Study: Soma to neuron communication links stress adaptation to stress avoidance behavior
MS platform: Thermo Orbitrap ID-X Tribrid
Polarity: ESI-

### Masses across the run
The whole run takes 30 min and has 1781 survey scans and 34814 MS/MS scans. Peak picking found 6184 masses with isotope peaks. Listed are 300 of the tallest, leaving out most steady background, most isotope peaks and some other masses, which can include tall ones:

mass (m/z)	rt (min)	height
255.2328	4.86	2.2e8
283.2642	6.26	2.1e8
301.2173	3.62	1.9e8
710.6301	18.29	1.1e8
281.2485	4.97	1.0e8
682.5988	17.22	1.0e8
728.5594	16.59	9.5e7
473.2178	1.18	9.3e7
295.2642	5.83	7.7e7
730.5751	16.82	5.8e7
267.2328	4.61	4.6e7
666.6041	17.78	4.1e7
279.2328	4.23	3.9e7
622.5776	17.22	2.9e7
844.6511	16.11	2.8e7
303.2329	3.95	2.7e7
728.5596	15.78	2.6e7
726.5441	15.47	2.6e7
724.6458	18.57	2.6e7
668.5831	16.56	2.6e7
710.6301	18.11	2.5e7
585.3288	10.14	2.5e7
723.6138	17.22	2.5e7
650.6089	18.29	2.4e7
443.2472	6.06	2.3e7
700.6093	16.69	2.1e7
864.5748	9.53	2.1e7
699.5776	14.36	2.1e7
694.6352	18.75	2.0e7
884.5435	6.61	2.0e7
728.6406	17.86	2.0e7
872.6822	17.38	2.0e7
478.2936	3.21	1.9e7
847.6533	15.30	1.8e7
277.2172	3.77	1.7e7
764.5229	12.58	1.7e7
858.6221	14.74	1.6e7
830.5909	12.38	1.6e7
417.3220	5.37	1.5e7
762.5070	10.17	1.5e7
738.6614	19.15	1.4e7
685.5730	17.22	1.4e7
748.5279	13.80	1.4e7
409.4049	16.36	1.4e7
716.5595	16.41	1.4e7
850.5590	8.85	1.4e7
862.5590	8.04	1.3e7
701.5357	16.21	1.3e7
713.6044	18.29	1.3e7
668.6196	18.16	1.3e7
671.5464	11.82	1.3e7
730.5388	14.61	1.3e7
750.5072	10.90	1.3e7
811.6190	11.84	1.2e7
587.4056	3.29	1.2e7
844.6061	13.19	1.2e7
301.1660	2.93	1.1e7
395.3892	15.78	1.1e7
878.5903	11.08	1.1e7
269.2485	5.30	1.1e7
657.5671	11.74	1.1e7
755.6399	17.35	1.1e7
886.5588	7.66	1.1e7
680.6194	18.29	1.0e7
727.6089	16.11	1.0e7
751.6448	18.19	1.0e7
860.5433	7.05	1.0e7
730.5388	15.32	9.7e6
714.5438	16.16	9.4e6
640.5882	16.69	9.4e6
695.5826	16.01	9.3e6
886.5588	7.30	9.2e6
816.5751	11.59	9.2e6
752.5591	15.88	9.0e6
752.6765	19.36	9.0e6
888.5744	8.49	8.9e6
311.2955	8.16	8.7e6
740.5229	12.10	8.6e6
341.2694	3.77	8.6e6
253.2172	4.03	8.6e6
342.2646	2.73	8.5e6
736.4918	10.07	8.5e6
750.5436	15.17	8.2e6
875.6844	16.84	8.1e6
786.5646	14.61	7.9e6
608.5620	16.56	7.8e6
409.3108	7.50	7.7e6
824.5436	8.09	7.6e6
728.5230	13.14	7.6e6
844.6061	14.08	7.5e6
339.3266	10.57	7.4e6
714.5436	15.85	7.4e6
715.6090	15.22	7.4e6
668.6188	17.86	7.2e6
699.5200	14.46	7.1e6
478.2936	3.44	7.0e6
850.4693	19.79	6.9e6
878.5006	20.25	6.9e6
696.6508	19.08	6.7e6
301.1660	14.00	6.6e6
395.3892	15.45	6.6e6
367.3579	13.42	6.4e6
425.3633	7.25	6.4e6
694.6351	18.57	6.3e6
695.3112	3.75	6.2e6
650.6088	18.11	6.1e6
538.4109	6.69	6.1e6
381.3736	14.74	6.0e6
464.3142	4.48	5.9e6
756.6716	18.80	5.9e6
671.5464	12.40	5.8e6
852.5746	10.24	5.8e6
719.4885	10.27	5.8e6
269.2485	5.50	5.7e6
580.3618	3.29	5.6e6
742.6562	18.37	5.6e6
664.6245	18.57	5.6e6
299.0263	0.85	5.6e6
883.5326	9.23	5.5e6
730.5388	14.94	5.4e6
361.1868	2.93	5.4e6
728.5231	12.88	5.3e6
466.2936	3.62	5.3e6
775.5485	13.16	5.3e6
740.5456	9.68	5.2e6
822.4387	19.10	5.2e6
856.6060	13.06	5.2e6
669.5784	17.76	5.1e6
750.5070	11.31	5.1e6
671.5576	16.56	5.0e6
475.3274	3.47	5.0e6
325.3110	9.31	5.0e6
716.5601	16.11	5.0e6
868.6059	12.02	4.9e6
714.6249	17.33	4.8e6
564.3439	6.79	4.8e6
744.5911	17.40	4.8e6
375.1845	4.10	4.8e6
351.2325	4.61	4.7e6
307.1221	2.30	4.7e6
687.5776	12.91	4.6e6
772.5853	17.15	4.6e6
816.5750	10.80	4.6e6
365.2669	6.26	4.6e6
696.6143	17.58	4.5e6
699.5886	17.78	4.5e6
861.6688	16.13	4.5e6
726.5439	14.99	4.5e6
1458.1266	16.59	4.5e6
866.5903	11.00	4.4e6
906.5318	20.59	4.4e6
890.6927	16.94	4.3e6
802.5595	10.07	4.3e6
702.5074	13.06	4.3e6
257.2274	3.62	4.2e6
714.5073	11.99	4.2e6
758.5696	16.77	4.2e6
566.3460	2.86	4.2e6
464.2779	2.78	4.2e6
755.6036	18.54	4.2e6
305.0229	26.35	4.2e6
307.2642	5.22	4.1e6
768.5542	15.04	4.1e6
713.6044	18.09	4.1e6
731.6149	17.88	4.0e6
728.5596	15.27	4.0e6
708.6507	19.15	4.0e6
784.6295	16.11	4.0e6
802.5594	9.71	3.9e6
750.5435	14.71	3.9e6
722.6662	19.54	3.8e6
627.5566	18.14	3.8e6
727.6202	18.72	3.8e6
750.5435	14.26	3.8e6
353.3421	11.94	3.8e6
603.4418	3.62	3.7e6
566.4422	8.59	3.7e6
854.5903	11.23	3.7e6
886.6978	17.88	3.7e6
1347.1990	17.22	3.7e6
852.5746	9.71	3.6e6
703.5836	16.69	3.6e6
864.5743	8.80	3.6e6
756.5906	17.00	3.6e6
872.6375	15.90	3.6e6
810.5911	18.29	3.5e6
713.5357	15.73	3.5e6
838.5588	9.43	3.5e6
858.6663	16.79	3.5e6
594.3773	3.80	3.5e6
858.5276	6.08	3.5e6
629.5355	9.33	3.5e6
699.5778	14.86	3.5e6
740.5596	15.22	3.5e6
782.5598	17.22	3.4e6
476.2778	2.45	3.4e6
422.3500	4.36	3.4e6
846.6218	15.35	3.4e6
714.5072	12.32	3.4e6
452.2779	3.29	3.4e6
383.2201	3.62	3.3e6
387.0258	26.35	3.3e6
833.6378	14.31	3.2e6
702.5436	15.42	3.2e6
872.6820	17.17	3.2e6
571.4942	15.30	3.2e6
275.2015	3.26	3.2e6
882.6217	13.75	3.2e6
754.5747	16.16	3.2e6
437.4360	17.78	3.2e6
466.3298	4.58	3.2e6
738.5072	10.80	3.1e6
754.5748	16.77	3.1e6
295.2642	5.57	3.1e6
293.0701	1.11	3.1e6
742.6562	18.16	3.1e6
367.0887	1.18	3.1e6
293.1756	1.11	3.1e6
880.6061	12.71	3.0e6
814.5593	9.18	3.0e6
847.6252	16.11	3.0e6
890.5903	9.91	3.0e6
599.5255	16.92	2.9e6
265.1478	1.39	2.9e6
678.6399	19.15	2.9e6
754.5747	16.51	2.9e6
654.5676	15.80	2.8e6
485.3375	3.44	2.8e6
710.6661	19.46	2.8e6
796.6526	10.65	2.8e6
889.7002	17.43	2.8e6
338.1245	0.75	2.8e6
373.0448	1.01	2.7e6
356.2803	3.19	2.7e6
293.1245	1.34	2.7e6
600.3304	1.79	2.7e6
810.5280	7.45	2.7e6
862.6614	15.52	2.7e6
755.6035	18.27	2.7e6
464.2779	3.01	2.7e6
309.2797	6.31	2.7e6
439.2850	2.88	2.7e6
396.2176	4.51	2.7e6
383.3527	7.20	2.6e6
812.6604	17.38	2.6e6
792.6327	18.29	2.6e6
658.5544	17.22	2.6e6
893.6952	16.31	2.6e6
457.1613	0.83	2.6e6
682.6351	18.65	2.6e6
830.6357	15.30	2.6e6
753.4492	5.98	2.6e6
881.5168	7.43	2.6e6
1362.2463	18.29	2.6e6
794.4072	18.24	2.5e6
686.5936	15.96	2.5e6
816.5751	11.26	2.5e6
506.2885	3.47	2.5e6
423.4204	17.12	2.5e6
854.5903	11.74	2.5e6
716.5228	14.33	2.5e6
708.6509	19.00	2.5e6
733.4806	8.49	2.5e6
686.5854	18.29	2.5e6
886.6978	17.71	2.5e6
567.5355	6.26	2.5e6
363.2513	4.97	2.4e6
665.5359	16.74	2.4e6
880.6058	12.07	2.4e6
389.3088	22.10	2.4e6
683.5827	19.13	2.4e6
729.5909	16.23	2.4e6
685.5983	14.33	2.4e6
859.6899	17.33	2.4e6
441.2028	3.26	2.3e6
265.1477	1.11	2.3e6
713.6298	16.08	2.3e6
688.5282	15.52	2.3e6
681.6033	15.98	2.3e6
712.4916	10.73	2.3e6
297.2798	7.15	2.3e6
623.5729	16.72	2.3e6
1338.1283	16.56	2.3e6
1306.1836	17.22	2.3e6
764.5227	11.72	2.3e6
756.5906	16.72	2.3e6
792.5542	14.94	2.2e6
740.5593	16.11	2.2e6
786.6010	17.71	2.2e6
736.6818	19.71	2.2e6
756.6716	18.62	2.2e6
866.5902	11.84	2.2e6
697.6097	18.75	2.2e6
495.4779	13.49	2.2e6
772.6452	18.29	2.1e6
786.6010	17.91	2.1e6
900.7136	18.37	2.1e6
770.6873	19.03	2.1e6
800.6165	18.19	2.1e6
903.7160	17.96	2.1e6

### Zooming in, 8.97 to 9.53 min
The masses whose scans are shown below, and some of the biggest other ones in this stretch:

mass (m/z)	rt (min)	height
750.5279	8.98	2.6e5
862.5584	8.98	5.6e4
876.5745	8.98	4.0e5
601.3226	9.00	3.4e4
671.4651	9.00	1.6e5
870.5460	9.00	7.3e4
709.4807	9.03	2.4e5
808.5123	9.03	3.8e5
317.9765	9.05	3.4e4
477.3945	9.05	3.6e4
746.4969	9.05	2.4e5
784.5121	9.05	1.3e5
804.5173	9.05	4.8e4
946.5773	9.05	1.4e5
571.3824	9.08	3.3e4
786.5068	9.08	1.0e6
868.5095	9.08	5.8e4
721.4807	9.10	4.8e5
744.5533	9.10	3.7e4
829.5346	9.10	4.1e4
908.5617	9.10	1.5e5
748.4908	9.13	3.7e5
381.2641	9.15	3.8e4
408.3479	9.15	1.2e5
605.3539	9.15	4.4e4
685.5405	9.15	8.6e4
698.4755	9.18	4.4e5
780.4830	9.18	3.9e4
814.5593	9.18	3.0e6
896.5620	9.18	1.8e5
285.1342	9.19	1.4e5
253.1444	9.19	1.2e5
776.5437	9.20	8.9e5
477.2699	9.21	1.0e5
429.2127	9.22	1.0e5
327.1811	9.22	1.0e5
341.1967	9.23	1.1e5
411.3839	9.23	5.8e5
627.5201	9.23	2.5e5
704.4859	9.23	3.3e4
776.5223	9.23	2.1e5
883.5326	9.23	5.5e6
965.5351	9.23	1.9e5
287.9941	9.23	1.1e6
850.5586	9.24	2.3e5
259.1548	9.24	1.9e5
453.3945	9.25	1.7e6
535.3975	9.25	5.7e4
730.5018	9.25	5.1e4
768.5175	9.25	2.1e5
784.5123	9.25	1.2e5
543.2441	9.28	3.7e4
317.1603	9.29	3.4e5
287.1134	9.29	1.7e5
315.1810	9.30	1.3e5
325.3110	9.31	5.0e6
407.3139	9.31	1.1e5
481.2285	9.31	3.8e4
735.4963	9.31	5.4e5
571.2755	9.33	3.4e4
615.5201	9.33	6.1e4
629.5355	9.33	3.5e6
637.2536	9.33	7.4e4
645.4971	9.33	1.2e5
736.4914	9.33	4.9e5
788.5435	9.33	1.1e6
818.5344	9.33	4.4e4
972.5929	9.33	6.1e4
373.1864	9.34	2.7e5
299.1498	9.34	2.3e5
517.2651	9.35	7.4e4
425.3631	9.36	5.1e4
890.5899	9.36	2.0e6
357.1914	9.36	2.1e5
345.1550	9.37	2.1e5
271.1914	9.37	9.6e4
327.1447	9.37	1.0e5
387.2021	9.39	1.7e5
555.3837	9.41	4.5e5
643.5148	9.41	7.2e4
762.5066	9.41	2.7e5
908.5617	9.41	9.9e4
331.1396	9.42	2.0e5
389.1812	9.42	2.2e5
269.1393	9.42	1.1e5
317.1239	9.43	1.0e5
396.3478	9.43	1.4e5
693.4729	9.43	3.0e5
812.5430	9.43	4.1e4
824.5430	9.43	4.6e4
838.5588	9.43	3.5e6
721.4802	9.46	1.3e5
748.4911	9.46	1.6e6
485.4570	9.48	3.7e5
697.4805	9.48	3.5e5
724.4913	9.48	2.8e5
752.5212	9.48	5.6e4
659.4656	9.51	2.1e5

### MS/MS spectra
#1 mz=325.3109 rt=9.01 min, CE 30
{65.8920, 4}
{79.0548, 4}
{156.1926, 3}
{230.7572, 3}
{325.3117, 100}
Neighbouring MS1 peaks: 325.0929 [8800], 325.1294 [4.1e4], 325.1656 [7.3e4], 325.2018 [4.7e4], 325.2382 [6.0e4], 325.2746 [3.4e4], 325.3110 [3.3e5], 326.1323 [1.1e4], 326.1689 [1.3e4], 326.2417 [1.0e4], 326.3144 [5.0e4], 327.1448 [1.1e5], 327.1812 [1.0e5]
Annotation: Ion formula C21H41O2-; adduct and structure open. A better scan would help confirm this.

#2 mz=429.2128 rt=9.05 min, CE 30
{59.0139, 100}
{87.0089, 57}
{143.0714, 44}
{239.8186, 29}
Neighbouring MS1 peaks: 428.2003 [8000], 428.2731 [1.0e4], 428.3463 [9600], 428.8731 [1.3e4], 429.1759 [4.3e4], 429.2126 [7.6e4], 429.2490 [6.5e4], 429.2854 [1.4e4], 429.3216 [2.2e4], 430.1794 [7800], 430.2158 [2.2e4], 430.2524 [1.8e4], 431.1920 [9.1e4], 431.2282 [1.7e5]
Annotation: Ion formula probably C21H33O9-. A better scan would help confirm this. Estimated probability 0.75. The spectrum may be mixed.
Peak assignments:
  59.0139: C2H3O2-
  87.0089: C3H3O3-
  143.0714: C7H11O3-

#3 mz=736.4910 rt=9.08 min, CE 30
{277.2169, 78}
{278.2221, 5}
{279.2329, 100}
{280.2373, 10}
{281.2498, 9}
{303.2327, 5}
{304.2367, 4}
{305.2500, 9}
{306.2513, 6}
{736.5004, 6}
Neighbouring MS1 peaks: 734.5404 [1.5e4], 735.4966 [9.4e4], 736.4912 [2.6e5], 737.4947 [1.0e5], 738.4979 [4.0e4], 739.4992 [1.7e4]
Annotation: A weak lead: PE 36:5, C41H72NO8P, [M-H]-. Estimated probability 0.51.
Peak assignments:
  277.2169: C18H29O2-
  279.2329: C18H31O2-
  303.2327: C20H31O2-
  736.5004: C41H71NO8P- (precursor)

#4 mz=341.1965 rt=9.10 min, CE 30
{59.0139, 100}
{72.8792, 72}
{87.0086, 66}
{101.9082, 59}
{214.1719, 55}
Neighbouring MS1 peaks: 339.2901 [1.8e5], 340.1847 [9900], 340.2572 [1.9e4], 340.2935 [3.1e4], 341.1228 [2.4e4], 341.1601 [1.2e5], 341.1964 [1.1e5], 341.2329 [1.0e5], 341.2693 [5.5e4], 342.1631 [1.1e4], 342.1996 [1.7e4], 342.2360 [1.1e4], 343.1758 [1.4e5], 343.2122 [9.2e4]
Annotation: Ion formula probably C18H29O6-. Estimated probability 0.86. The spectrum may be mixed.
Peak assignments:
  59.0139: C2H3O2-
  87.0086: C3H3O3-
  214.1719: C16H22-•

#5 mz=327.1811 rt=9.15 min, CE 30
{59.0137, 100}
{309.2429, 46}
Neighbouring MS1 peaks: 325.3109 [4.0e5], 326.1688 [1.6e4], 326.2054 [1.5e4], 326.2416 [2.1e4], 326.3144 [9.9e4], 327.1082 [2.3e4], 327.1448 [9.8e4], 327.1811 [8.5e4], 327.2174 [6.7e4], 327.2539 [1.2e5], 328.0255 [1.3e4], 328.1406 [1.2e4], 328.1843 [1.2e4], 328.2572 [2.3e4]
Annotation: Ion formula probably C17H27O6-. Estimated probability 0.62. The spectrum may be mixed.
Peak assignments:
  59.0137: C2H3O2-

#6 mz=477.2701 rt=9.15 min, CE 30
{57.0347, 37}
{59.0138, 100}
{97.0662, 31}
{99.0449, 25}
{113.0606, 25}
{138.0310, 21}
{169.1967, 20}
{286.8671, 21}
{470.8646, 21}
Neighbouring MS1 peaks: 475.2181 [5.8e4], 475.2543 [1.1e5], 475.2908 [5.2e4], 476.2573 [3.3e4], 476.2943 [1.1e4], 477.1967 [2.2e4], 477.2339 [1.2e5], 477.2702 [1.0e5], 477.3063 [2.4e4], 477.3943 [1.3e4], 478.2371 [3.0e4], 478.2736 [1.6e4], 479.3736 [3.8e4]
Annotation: Ion formula probably C23H41O10-. This ion alone may not settle the call. Estimated probability 0.73. The spectrum may be mixed.
Peak assignments:
  57.0347: C3H5O-
  59.0138: C2H3O2-
  97.0662: C6H9O-
  99.0449: C5H7O2-
  113.0606: C6H9O2-
  169.1967: C12H25-

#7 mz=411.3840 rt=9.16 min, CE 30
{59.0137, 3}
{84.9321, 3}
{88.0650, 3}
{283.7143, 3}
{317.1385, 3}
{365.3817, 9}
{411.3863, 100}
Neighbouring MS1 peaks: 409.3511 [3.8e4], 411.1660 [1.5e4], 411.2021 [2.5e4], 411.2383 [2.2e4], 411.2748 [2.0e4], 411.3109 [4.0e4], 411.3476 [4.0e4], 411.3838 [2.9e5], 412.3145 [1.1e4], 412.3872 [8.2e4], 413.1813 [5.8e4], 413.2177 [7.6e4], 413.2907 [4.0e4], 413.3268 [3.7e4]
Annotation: Ion formula C26H51O3-; adduct and structure open. A better scan would help confirm this.

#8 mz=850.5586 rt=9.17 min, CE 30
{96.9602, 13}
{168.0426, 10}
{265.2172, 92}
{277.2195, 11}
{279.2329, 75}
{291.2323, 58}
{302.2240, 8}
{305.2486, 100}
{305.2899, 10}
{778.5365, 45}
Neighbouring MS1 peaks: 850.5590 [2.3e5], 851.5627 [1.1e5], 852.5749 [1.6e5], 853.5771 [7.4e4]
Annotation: Ion C47H81NO10P-, likely [M+HCOO]- of C46H80NO8P; structure open. Estimated probability 0.84. Class: Glycerophospholipids.
Peak assignments:
  168.0426: C4H11NO4P-
  265.2172: C17H29O2-
  279.2329: C18H31O2-
  291.2323: C19H31O2-
  305.2486: C20H33O2-

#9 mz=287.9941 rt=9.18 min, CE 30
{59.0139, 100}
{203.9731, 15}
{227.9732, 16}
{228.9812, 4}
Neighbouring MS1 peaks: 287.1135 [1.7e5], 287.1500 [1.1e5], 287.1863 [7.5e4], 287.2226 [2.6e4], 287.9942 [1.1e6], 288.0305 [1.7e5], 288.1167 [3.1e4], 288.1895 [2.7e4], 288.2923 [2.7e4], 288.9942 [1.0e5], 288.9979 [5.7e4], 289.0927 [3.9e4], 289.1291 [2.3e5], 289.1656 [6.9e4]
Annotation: Precursor loses C2H4O2 to 227.9732. Candidate ion formulas, none certain: C8H8N3O5P2-, score 0.73; C6H11NO8PS-, score 0.21. If right, neutral C8H9N3O5P2, [M-H]-. If C8H8N3O5P2-: fragment formulas: 227.9732 C6H4N3O3P2-, 203.9731 C4H4N3O3P2-, 59.0139 C2H3O2-.

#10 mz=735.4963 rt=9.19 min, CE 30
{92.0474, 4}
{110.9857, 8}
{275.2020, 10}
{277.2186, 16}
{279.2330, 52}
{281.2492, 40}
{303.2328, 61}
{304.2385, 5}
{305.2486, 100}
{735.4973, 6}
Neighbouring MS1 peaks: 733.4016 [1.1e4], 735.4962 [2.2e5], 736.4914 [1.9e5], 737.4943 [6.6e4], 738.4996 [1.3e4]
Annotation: Tentatively CCC=CCC=CCC=CCCCCCCCCCC(=O)OC(COC(=O)CCCCCCCC=CCC=CCCCCC)COP(=O)(O)OC or a related isomer (C42H73O8P, [M-H]-). Estimated probability 0.52. Class: Glycerophospholipids.
Peak assignments:
  110.9857: CH4O4P-
  275.2020: C18H27O2-
  279.2330: C18H31O2-
  281.2492: C18H33O2-
  303.2328: C20H31O2-
  305.2486: C20H33O2-
  735.4973: C42H72O8P- (precursor)

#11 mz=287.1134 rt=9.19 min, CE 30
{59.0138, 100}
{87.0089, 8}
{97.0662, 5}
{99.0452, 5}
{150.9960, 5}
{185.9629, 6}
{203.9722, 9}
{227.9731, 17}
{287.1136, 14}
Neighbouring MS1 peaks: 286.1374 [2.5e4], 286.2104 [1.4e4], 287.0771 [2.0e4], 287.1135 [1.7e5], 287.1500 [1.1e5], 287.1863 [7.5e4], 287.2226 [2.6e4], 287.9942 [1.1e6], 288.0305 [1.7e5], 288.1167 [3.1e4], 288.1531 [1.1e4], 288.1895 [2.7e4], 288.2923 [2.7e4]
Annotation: Ion formula probably C13H19O7-. Estimated probability 0.56. The spectrum may be mixed.
Peak assignments:
  59.0138: C2H3O2-
  87.0089: C3H3O3-
  97.0662: C6H9O-
  99.0452: C5H7O2-
  287.1136: C13H19O7- (precursor)

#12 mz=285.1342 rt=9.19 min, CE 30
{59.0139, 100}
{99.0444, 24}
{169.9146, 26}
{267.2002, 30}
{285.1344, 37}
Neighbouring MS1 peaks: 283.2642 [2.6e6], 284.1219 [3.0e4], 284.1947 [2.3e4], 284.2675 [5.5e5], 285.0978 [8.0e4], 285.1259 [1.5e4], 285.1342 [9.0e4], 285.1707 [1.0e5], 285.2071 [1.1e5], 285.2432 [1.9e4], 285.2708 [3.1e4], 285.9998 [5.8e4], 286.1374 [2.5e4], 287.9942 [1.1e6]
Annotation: Ion formula probably C14H21O6-. Estimated probability 0.89. The spectrum may be mixed.
Peak assignments:
  59.0139: C2H3O2-
  99.0444: C5H7O2-
  285.1344: C14H21O6- (precursor)

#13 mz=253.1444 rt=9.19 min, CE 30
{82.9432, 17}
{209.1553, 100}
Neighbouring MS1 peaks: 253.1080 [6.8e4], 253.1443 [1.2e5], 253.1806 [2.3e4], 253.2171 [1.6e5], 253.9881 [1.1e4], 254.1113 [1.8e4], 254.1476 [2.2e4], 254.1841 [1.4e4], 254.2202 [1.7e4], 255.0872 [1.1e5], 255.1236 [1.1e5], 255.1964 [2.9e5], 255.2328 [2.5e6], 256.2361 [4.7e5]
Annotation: Ion C14H21O4-, likely [M-H]- of C14H22O4; structure open. A better scan would help confirm this. Estimated probability 0.75. The spectrum may be mixed.
Possible structures for C14H22O4 [M-H]- (probability):
  23% C=C1C(=O)OC(CCCCCCCC)C1C(=O)O
  3% 4-methyl-2-octyl-5-oxo-2H-furan-3-carboxylic acid, CCCCCCCCC1OC(=O)C(C)=C1C(=O)O
  74% something else
Peak assignments:
  209.1553: C13H21O2- loss of CO2

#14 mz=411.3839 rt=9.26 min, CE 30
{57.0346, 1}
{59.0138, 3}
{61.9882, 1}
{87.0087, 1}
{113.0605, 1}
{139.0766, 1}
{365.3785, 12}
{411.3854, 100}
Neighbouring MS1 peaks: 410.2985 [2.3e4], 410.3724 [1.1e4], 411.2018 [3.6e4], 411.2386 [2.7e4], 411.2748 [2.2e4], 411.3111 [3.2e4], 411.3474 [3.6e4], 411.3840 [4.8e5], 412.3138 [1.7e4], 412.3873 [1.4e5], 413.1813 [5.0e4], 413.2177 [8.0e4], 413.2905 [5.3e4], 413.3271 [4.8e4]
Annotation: Ion formula C26H51O3-; adduct and structure open. Estimated probability 1.00.
Peak assignments:
  57.0346: C3H5O-
  59.0138: C2H3O2-
  87.0087: C3H3O3-
  113.0605: C6H9O2-
  139.0766: C8H11O2-
  365.3785: C25H49O- loss of CH2O2
  411.3854: C26H51O3- (precursor)

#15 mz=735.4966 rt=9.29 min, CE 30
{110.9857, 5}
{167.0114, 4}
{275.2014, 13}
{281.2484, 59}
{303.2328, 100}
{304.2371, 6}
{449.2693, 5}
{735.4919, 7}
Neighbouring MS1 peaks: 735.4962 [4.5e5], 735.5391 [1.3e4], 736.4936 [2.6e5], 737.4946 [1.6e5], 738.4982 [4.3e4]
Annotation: Ion C42H72O8P-, likely [M-H]- of C42H73O8P; structure open. Estimated probability 0.99.
Possible structures for C42H73O8P [M-H]- (probability):
  47% CCC=CCC=CCC=CCC=CCCCCCCC(=O)OC(COC(=O)CCCCCCCC=CCCCCCCCC)COP(=O)(O)OC
  3% CCC=CCC=CCC=CCC=CCCCCC(=O)OC(COC(=O)CCCCCCCCCC=CCCCCCCCC)COP(=O)(O)OC
  50% something else
Peak assignments:
  110.9857: CH4O4P-
  167.0114: C4H8O5P-
  275.2014: C18H27O2-
  281.2484: C18H33O2-
  303.2328: C20H31O2-
  735.4919: C42H72O8P- (precursor)

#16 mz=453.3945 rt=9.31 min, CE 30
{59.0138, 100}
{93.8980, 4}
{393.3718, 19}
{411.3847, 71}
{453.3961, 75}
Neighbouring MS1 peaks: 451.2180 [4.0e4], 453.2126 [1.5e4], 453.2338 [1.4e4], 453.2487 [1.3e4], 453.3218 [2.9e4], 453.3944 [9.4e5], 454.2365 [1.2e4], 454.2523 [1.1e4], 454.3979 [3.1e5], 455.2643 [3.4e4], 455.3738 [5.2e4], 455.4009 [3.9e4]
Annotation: Ion formula C28H53O4-; adduct and structure open. Estimated probability 1.00.
Peak assignments:
  59.0138: C2H3O2-
  411.3847: C26H51O3- loss of C2H2O
  453.3961: C28H53O4- (precursor)

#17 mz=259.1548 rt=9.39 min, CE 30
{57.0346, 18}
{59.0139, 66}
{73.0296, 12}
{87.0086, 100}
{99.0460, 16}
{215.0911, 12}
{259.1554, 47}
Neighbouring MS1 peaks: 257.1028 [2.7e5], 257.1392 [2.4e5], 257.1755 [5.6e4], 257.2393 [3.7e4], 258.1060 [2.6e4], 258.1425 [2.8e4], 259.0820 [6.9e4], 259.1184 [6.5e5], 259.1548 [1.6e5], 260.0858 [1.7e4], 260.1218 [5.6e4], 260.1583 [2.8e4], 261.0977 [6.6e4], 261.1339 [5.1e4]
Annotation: Ion formula C13H23O5-; adduct and structure open. Estimated probability 1.00.
Peak assignments:
  57.0346: C3H5O-
  59.0139: C2H3O2-
  73.0296: C3H5O2-
  87.0086: C3H3O3-
  99.0460: C5H7O2-
  259.1554: C13H23O5- (precursor)

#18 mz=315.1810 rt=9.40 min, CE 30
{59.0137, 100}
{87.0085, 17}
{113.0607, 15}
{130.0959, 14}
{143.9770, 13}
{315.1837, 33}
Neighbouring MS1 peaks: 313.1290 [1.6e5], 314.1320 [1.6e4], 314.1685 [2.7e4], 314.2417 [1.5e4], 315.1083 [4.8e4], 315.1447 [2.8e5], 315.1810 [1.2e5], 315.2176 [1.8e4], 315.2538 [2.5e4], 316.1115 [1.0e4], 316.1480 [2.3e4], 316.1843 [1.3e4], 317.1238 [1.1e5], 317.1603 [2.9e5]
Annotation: Ion formula C16H27O6-; adduct and structure open. Estimated probability 0.99.
Peak assignments:
  59.0137: C2H3O2-
  87.0085: C3H3O3-
  113.0607: C6H9O2-
  315.1837: C16H27O6- (precursor)

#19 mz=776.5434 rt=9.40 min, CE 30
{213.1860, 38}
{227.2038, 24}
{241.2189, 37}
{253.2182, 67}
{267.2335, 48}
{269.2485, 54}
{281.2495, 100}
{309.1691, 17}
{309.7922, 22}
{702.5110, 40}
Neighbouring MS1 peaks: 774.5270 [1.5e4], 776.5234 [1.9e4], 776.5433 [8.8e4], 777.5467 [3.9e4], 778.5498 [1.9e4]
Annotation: The fragments point to phosphatidylcholine: PC 13:0_18:1, C39H76NO8P, [M+CH3COO]-.
Peak assignments:
  213.1860: C13H25O2-
  253.2182: C16H29O2-
  267.2335: C17H31O2-
  269.2485: C17H33O2-
  281.2495: C18H33O2-

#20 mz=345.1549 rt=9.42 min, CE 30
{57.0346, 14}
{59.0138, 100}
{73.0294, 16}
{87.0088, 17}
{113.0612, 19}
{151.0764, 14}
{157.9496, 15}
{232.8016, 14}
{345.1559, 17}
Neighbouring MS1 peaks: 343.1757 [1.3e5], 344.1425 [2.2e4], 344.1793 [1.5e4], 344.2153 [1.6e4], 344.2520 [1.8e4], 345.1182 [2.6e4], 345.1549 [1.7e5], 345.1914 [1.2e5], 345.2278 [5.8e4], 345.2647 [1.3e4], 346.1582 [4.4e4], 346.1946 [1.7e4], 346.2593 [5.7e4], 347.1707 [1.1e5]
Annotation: Ion formula C16H25O8-; adduct and structure open. Estimated probability 0.97.
Peak assignments:
  57.0346: C3H5O-
  59.0138: C2H3O2-
  73.0294: C3H5O2-
  87.0088: C3H3O3-
  113.0612: C6H9O2-
  151.0764: C9H11O2-
  345.1559: C16H25O8- (precursor)

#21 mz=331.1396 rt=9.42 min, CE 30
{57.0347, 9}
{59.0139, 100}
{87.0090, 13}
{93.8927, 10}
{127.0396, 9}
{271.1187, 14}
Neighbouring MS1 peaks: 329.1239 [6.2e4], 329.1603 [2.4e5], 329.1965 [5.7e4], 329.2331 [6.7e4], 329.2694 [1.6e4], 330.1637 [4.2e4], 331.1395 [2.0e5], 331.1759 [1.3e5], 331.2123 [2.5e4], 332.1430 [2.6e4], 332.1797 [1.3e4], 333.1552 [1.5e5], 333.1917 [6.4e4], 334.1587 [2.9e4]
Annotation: Ion formula C15H23O8-; adduct and structure open. Estimated probability 0.99.
Peak assignments:
  57.0347: C3H5O-
  59.0139: C2H3O2-
  87.0090: C3H3O3-
  127.0396: C6H7O3-
  271.1187: C13H19O6- loss of C2H4O2

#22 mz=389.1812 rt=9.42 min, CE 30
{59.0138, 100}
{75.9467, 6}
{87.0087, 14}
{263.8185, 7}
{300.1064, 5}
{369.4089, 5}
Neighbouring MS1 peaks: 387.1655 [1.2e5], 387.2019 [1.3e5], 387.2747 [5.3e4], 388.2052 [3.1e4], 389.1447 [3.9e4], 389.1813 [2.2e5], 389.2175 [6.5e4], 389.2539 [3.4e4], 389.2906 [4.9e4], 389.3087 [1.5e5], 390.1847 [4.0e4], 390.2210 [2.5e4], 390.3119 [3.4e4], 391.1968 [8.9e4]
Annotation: Ion formula C18H29O9-; adduct and structure open. Estimated probability 0.93.
Peak assignments:
  59.0138: C2H3O2-
  87.0087: C3H3O3-

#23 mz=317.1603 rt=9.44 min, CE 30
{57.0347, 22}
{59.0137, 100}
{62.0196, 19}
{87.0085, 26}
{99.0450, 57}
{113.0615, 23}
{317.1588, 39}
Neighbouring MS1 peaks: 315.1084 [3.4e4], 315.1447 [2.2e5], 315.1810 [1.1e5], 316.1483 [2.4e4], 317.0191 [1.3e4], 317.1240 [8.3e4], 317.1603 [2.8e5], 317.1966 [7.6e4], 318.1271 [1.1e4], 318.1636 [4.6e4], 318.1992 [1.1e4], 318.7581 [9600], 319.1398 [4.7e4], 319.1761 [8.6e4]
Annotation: Ion formula C15H25O7-; adduct and structure open. Estimated probability 0.92.
Peak assignments:
  57.0347: C3H5O-
  59.0137: C2H3O2-
  87.0085: C3H3O3-
  99.0450: C5H7O2-
  113.0615: C6H9O2-
  317.1588: C15H25O7- (precursor)

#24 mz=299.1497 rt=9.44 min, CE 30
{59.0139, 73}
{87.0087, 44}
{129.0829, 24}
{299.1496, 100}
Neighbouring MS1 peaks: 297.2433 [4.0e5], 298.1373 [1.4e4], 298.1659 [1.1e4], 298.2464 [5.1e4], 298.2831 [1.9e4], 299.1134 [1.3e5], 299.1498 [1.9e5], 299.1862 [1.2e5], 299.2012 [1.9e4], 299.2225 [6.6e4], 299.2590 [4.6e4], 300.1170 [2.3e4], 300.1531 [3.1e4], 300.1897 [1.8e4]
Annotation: Ion formula C15H23O6-; adduct and structure open. Estimated probability 0.96.
Peak assignments:
  59.0139: C2H3O2-
  87.0087: C3H3O3-
  299.1496: C15H23O6- (precursor)

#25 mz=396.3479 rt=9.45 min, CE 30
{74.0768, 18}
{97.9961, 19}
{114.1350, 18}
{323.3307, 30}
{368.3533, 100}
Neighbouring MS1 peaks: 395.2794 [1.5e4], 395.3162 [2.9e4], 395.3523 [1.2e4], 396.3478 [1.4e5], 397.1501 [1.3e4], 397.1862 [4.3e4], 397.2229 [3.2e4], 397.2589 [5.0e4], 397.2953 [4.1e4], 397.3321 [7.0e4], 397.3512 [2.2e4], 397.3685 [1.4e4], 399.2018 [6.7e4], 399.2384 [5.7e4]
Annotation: Ion formula C24H46NO3-; adduct and structure open. Estimated probability 0.96.
Peak assignments:
  368.3533: C23H46NO2- loss of CO

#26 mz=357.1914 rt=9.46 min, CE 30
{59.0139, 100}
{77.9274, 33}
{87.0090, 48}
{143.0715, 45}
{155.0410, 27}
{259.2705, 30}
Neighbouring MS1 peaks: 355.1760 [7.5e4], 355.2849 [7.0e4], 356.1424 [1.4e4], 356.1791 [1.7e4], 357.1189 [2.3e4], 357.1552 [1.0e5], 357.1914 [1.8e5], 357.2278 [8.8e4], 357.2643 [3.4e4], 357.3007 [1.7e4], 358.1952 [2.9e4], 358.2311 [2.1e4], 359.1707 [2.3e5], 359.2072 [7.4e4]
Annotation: Ion formula C18H29O7-; adduct and structure open. Estimated probability 0.99.
Peak assignments:
  59.0139: C2H3O2-
  87.0090: C3H3O3-
  143.0715: C7H11O3-

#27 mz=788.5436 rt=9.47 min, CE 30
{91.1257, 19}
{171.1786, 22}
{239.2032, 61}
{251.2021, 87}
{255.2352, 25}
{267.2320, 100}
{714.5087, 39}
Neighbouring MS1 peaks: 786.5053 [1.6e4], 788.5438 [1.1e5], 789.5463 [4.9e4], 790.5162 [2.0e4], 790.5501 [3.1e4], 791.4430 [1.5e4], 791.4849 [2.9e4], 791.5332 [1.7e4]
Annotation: Ion C42H79NO10P-, likely [M+CH3COO]- of C40H76NO8P; structure open. Estimated probability 0.95.
Peak assignments:
  251.2021: C16H27O2-
  267.2320: C17H31O2-
  714.5087: C39H73NO8P- loss of C3H6O2

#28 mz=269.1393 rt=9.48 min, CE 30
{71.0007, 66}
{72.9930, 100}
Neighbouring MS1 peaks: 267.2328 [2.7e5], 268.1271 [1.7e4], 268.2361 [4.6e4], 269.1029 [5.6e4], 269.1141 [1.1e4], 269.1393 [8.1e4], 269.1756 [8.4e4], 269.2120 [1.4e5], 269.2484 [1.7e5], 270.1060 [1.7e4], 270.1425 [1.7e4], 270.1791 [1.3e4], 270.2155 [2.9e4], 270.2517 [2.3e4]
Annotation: Ion formula probably C14H21O5-. A better scan would help confirm this. Estimated probability 0.88. The spectrum may be mixed.
Peak assignments:
  72.9930: C2HO3-

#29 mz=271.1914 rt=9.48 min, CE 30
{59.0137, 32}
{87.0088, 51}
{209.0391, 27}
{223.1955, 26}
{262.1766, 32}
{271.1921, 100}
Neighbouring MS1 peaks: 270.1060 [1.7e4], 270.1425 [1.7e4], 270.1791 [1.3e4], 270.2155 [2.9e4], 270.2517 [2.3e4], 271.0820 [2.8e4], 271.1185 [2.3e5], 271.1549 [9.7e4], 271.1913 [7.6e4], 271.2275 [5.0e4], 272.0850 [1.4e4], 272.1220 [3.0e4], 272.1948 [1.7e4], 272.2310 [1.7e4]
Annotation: Ion formula probably C15H27O4-. The spectrum may be mixed.

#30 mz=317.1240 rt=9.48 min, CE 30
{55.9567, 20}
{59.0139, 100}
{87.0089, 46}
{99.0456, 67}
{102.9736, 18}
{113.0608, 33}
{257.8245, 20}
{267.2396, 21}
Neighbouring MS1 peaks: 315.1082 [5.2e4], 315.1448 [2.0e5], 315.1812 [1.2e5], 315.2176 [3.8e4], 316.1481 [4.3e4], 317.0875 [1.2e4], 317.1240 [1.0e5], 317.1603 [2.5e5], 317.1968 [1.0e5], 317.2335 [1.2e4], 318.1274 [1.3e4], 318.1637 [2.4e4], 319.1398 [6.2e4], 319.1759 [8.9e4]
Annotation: Ion formula C14H21O8-; adduct and structure open. Estimated probability 0.98.
Peak assignments:
  59.0139: C2H3O2-
  87.0089: C3H3O3-
  99.0456: C5H7O2-
  113.0608: C6H9O2-

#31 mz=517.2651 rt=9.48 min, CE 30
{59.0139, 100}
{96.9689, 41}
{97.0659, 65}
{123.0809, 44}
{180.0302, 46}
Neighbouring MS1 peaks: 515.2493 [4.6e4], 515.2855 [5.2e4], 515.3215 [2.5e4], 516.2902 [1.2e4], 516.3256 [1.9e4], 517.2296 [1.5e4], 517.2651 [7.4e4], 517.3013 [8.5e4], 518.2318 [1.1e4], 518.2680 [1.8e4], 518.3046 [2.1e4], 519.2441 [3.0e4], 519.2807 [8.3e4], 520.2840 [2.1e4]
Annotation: Ion formula probably C25H41O11-. This ion alone may not settle the call. Estimated probability 0.71. The spectrum may be mixed.
Peak assignments:
  59.0139: C2H3O2-
  97.0659: C6H9O-
  123.0809: C8H11O-

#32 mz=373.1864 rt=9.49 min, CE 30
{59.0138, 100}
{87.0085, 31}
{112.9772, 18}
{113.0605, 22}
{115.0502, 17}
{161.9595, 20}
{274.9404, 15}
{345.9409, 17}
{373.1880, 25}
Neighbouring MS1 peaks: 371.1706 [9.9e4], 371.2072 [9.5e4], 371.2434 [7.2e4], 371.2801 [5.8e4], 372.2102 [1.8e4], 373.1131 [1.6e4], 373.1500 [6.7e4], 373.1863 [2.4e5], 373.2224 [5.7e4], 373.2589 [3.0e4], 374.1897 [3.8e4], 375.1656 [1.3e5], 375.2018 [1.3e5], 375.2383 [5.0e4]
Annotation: Ion formula C18H29O8-; adduct and structure open. A better scan would help confirm this. Estimated probability 0.96.
Peak assignments:
  59.0138: C2H3O2-
  87.0085: C3H3O3-
  113.0605: C6H9O2-
  373.1880: C18H29O8- (precursor)

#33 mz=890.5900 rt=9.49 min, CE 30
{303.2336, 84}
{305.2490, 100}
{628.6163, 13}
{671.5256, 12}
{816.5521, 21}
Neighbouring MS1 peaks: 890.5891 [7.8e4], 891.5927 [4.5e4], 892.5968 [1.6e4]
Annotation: phosphatidylcholine; PC 20:3_20:4; C48H82NO8P; [M+CH3COO]-.
Peak assignments:
  303.2336: C20H31O2-
  305.2490: C20H33O2-
  671.5256: C42H71O6-

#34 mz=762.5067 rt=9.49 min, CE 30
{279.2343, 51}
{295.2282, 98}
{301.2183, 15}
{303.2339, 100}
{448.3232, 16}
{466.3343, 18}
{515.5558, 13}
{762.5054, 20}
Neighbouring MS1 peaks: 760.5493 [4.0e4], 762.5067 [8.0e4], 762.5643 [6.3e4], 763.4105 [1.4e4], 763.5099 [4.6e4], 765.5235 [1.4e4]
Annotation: Ion C43H73NO8P-, likely [M-H]- of C43H74NO8P; structure open. Estimated probability 0.89.
Peak assignments:
  295.2282: C18H31O3-
  301.2183: C20H29O2-
  303.2339: C20H31O2-
  448.3232: C30H42NO2-
  762.5054: C43H73NO8P- (precursor)

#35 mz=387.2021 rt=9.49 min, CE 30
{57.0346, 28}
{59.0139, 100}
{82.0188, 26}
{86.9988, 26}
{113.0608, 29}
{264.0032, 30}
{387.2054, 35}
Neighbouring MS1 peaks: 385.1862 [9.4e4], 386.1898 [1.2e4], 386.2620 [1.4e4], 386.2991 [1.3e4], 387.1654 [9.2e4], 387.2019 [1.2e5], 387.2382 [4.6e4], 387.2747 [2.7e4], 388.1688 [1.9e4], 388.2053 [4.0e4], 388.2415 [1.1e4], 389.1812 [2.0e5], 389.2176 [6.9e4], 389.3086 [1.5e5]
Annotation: Ion formula probably C19H31O8-. Estimated probability 0.52. The spectrum may be mixed.
Peak assignments:
  57.0346: C3H5O-
  59.0139: C2H3O2-
  113.0608: C6H9O2-
  387.2054: C19H31O8- (precursor)

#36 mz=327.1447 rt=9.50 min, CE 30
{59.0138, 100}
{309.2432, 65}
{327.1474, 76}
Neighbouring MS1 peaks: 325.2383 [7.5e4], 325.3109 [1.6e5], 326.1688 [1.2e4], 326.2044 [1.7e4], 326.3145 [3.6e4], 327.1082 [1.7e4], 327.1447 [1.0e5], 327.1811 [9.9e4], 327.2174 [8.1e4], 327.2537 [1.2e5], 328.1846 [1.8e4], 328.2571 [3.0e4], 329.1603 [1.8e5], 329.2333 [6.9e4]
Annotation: Ion formula C16H23O7-; adduct and structure open. A better scan would help confirm this. Estimated probability 0.96. The spectrum may be mixed.
Peak assignments:
  59.0138: C2H3O2-
  327.1474: C16H23O7- (precursor)

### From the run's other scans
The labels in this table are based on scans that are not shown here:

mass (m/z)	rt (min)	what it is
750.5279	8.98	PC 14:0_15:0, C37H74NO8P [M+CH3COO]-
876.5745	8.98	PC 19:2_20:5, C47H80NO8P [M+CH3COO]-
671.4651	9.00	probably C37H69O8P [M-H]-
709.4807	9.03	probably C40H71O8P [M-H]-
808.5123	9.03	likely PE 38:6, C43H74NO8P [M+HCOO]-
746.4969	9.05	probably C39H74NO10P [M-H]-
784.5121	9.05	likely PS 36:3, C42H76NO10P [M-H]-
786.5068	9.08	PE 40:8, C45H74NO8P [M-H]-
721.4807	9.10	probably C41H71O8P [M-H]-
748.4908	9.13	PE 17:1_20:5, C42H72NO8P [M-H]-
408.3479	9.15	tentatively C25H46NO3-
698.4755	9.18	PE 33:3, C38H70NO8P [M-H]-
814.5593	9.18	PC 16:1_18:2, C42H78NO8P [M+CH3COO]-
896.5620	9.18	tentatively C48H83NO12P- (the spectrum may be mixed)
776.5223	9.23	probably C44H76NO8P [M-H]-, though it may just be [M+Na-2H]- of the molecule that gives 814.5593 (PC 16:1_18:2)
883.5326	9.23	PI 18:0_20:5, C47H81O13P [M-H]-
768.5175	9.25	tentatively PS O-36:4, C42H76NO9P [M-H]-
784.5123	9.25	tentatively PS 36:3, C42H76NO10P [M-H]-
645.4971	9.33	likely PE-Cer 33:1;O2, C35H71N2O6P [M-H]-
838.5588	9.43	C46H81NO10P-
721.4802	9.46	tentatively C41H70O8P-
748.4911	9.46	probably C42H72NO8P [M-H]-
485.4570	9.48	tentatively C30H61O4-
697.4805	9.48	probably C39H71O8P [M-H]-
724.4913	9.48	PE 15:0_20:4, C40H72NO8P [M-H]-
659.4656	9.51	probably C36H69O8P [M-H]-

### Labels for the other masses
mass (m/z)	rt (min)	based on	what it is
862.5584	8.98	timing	probably [M+HCOO]- of the molecule that gives 876.5745 (PC 19:2_20:5)
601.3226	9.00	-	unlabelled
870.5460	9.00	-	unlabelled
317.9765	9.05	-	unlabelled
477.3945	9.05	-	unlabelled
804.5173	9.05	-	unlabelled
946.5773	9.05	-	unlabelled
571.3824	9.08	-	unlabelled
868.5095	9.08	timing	probably [M-H+CH3COONa]- of the molecule that gives 786.5068 (PE 40:8)
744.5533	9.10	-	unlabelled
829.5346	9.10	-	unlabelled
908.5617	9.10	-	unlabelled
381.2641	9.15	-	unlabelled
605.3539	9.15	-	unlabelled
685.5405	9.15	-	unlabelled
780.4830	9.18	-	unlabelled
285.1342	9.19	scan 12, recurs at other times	tentatively C14H21O6- (the spectrum may be mixed) (perhaps background, or a peak's tail)
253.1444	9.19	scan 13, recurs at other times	probably C14H22O4 [M-H]- (the spectrum may be mixed) (perhaps background, or a peak's tail)
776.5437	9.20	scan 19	PC 13:0_18:1, C39H76NO8P [M+CH3COO]-
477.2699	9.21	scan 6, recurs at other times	tentatively C23H41O10- (the spectrum may be mixed) (perhaps background, or a peak's tail)
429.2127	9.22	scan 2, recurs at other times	tentatively C21H33O9- (the spectrum may be mixed) (perhaps background, or a peak's tail)
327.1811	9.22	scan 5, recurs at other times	tentatively C17H27O6- (the spectrum may be mixed) (perhaps background, or a peak's tail)
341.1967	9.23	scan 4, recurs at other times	tentatively C18H29O6- (the spectrum may be mixed) (perhaps background, or a peak's tail)
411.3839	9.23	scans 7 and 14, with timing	C26H51O3-, probably an in-source fragment of the molecule that gives 453.3945 (C28H53O4-)
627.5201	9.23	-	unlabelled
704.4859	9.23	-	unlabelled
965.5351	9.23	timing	probably [M-H+CH3COONa]- of the molecule that gives 883.5326 (PI 18:0_20:5)
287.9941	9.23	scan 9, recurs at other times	unlabelled (perhaps background, or a peak's tail)
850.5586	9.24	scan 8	probably C46H80NO8P [M+HCOO]-
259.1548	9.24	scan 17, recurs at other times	C13H23O5- (perhaps background, or a peak's tail)
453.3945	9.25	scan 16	C28H53O4-
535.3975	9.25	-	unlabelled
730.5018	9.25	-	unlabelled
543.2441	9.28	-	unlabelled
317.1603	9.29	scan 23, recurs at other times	C15H25O7- (perhaps background, or a peak's tail)
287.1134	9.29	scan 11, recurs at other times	tentatively C13H19O7- (the spectrum may be mixed) (perhaps background, or a peak's tail)
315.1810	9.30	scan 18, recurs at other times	C16H27O6- (perhaps background, or a peak's tail)
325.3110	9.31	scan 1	probably C21H41O2-
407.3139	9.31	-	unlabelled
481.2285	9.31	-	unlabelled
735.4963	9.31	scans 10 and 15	tentatively CCC=CCC=CCC=CCCCCCCCCCC(=O)OC(COC(=O)CCCCCCCC=CCC=CCCCCC)COP(=O)(O)OC or an isomer, C42H73O8P [M-H]-
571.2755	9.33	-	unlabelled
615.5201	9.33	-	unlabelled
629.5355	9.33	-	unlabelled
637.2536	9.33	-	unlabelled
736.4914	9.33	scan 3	tentatively PE 36:5, C41H72NO8P [M-H]-
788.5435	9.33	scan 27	probably C40H76NO8P [M+CH3COO]-
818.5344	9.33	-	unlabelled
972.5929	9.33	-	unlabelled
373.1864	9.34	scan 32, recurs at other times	probably C18H29O8- (perhaps background, or a peak's tail)
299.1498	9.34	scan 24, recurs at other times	C15H23O6- (perhaps background, or a peak's tail)
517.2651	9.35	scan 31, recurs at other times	tentatively C25H41O11- (the spectrum may be mixed) (perhaps background, or a peak's tail)
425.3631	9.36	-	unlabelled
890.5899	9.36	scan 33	PC 20:3_20:4, C48H82NO8P [M+CH3COO]-
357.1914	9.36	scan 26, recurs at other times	C18H29O7- (perhaps background, or a peak's tail)
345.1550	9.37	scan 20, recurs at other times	C16H25O8- (perhaps background, or a peak's tail)
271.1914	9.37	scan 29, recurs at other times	tentatively C15H27O4- (the spectrum may be mixed) (perhaps background, or a peak's tail)
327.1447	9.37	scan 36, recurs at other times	probably C16H23O7- (the spectrum may be mixed) (perhaps background, or a peak's tail)
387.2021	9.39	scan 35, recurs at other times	tentatively C19H31O8- (the spectrum may be mixed) (perhaps background, or a peak's tail)
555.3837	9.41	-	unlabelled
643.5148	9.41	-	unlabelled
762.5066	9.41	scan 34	probably C43H74NO8P [M-H]-
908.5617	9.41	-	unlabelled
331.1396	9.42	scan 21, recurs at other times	C15H23O8- (perhaps background, or a peak's tail)
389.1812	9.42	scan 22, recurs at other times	C18H29O9- (perhaps background, or a peak's tail)
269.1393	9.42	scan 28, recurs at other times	tentatively C14H21O5- (the spectrum may be mixed) (perhaps background, or a peak's tail)
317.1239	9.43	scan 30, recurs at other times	C14H21O8- (perhaps background, or a peak's tail)
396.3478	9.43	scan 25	C24H46NO3-
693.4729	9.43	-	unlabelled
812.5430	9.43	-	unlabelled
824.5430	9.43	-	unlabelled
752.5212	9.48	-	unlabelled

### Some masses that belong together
- At 8.98 min, 2 masses probably come from one molecule, PC 19:2_20:5 (C47H80NO8P): 876.5745 [M+CH3COO]- and 862.5584 [M+HCOO]-.
- At 9.08 min, 2 masses probably come from one molecule, PE 40:8 (C45H74NO8P): 786.5068 [M-H]- and 868.5095 [M-H+CH3COONa]-.
- At 9.23 min, 2 masses probably come from one molecule, PI 18:0_20:5 (C47H81O13P): 883.5326 [M-H]- and 965.5351 [M-H+CH3COONa]-.